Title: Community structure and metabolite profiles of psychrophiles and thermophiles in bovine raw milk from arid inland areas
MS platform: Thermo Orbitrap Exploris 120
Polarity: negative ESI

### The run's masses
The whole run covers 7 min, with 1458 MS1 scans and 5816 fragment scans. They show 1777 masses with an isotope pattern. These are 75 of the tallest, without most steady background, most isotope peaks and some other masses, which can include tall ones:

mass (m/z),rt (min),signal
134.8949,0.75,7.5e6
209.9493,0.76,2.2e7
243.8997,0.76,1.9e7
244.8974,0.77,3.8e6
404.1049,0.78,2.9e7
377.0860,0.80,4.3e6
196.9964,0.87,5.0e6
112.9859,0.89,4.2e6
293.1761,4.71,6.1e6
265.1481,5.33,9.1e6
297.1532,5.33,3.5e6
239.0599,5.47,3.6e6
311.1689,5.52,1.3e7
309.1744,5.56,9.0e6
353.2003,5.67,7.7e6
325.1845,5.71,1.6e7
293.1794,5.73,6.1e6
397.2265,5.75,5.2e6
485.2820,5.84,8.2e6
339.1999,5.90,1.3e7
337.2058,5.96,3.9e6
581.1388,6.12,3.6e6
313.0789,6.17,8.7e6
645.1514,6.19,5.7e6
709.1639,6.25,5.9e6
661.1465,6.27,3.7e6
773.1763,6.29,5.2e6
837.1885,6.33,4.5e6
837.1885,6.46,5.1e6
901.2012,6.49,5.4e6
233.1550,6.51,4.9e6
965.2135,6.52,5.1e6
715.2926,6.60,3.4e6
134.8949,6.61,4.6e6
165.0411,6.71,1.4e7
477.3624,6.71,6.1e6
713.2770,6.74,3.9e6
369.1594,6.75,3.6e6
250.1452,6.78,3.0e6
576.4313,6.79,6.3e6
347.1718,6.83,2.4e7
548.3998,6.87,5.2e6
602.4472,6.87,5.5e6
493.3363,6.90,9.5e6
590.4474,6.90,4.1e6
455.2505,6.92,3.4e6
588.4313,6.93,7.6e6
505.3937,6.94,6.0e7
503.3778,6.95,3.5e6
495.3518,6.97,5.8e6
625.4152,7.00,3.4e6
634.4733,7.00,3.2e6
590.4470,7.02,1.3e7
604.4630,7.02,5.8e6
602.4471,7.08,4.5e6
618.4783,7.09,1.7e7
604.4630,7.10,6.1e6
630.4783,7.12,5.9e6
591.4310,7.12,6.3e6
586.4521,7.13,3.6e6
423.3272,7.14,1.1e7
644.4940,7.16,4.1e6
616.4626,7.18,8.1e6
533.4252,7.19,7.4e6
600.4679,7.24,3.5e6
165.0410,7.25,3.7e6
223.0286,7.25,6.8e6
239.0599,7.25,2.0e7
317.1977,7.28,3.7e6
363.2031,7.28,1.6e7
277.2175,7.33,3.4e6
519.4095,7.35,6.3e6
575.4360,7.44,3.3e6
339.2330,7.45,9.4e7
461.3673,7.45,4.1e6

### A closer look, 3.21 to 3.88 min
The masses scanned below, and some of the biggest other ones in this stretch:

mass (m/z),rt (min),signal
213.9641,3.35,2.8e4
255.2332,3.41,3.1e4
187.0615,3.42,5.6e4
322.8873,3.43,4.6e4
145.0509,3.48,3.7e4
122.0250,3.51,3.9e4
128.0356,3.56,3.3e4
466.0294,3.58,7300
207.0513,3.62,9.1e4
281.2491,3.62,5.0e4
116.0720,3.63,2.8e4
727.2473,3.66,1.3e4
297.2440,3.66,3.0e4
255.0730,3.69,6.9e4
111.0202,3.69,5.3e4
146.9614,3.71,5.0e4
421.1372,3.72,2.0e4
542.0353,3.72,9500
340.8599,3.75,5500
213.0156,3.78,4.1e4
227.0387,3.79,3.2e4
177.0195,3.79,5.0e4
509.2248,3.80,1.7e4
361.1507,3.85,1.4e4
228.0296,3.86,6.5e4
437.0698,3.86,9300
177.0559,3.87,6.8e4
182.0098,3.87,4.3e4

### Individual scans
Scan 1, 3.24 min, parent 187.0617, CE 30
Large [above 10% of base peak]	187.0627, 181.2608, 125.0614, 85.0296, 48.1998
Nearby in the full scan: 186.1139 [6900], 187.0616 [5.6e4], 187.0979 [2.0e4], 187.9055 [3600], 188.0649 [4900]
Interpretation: C8H11O5-; most likely C8H12O5 as [M-H]-. No structure assigned. This scan alone may not settle the call.
Chance of each structure for C8H12O5 [M-H]-: 0.07 2-[(2S,5R)-5-(carboxymethyl)oxolan-2-yl]acetic acid, O=C(O)CC1CCC(CC(=O)O)O1 | 0.04 diethyl oxalacetate, CCOC(=O)CC(=O)C(=O)OCC | 0.89 something else
Fragment ions: 85.0296: C4H5O2- | 125.0614: C7H9O2- loss of CH2O3 | 187.0627: C8H11O5- (precursor)

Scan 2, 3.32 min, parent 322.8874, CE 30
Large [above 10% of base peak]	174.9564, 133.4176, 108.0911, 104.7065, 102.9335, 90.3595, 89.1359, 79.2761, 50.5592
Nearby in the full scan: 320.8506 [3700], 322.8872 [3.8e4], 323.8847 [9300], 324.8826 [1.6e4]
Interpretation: Reads as inorganic or metal-containing ion. This scan alone may not settle the call.

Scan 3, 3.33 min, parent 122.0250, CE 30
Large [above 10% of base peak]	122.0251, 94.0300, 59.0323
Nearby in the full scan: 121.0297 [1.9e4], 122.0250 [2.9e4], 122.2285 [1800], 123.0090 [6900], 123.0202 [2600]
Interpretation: C6H4NO2-; most likely C6H5NO2 as [M-H]-. No structure assigned. This scan alone may not settle the call.
Chance of each structure for C6H5NO2 [M-H]-: 0.14 5-iminocyclohex-3-ene-1,2-dione, N=C1C=CC(=O)C(=O)C1 | 0.04 5-hydroxypyridine-2-carbaldehyde, O=Cc1ccc(O)cn1 | 0.82 something else
Fragment ions: 94.0300: C5H4NO- loss of CO | 122.0251: C6H4NO2- (precursor)

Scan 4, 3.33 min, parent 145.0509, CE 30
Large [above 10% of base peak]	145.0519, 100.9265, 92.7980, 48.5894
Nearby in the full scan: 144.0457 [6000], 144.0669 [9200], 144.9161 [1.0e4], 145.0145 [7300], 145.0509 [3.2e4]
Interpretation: Composition C6H9O4-; not identified further. This scan alone may not settle the call. Much of the strong signal is not assigned to this ion.

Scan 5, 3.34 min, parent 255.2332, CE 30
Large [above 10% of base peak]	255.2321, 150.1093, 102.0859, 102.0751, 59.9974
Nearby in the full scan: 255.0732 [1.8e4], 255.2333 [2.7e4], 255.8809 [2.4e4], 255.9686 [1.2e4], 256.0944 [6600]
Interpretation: Tentative composition C16H31O2-. The spectrum may be mixed.

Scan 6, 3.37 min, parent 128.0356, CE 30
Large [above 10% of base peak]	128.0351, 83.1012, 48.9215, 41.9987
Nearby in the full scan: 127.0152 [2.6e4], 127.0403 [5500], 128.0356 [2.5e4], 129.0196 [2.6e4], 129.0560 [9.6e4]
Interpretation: C5H6NO3-; most likely C5H7NO3 as [M-H]-. No structure assigned.

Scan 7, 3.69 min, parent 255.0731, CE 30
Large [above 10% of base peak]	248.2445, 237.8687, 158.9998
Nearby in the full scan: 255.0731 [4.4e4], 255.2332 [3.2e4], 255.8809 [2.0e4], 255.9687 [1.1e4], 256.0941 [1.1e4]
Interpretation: Tentative composition C8H15O9-.

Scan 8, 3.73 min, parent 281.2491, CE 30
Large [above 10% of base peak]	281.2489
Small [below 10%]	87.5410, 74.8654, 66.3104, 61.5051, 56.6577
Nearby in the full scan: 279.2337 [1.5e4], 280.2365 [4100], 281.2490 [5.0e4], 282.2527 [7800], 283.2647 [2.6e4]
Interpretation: Composition C18H33O2-; not identified further. This scan alone may not settle the call.

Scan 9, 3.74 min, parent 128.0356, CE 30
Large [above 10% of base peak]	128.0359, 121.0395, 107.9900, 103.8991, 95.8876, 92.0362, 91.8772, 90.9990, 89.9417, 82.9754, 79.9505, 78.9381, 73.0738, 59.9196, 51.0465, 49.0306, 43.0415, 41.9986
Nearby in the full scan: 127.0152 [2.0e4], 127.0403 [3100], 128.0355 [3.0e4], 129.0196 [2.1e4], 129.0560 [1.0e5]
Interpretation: Composition C5H6NO3-; not identified further. Much of the strong signal is not assigned to this ion.

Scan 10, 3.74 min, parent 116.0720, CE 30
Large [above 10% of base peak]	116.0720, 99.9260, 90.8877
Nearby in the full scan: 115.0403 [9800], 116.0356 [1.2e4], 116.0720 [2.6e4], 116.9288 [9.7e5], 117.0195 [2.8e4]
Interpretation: Composition C5H10NO2-; not identified further. This scan alone may not settle the call.

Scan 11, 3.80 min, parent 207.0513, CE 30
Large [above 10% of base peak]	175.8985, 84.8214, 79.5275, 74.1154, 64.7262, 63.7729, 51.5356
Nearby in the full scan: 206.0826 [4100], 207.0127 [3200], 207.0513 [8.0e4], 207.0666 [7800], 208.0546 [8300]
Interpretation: Composition C7H11O7-; not identified further. This scan alone may not settle the call. Much of the strong signal is not assigned to this ion.

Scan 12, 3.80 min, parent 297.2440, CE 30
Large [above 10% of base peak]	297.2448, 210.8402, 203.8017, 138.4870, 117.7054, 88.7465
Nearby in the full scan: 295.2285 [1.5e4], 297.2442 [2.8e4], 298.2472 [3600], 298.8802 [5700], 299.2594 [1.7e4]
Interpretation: Tentative composition C18H33O3-. This scan alone may not settle the call. Much of the strong signal is not assigned to this ion.

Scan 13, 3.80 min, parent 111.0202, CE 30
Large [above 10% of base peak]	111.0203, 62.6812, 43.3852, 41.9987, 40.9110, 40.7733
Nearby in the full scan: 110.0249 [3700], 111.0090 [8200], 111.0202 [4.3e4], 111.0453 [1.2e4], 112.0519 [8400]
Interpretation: Composition C4H3N2O2-; not identified further. This scan alone may not settle the call.

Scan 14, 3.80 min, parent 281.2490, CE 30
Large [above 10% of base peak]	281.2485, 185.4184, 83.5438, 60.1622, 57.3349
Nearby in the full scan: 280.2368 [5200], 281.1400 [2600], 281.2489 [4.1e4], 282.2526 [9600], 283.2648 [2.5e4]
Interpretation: Tentative composition C18H33O2-. This scan alone may not settle the call.

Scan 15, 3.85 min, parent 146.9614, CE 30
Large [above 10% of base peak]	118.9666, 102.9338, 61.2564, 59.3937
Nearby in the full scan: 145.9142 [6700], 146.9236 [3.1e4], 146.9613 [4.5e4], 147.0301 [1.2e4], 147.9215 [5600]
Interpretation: Reads as inorganic or metal-containing ion. This scan alone may not settle the call.

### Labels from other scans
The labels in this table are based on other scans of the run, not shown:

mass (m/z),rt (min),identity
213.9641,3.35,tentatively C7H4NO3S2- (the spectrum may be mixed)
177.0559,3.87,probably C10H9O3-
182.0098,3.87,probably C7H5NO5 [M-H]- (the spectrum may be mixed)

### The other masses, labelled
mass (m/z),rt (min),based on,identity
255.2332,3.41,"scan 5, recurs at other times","tentatively C16H31O2- (the spectrum may be mixed) (perhaps background, or a peak's tail)"
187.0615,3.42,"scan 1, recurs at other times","probably C8H12O5 [M-H]- (perhaps background, or a peak's tail)"
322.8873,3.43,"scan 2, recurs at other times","probably an inorganic or metal-containing ion (perhaps background, or a peak's tail)"
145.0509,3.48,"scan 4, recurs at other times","probably C6H9O4- (the spectrum may be mixed) (perhaps background, or a peak's tail)"
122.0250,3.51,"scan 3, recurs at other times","probably C6H5NO2 [M-H]- (perhaps background, or a peak's tail)"
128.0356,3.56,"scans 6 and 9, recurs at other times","probably C5H7NO3 [M-H]- (perhaps background, or a peak's tail)"
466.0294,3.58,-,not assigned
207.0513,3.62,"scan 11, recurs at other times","probably C7H11O7- (the spectrum may be mixed) (perhaps background, or a peak's tail)"
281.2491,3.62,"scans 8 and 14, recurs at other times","probably C18H33O2- (perhaps background, or a peak's tail)"
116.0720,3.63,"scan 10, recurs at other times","probably C5H10NO2- (perhaps background, or a peak's tail)"
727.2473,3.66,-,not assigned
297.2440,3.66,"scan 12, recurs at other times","tentatively C18H33O3- (the spectrum may be mixed) (perhaps background, or a peak's tail)"
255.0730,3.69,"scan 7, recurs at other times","tentatively C8H15O9- (perhaps background, or a peak's tail)"
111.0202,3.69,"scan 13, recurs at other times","probably C4H3N2O2- (perhaps background, or a peak's tail)"
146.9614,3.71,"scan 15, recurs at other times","probably an inorganic or metal-containing ion (perhaps background, or a peak's tail)"
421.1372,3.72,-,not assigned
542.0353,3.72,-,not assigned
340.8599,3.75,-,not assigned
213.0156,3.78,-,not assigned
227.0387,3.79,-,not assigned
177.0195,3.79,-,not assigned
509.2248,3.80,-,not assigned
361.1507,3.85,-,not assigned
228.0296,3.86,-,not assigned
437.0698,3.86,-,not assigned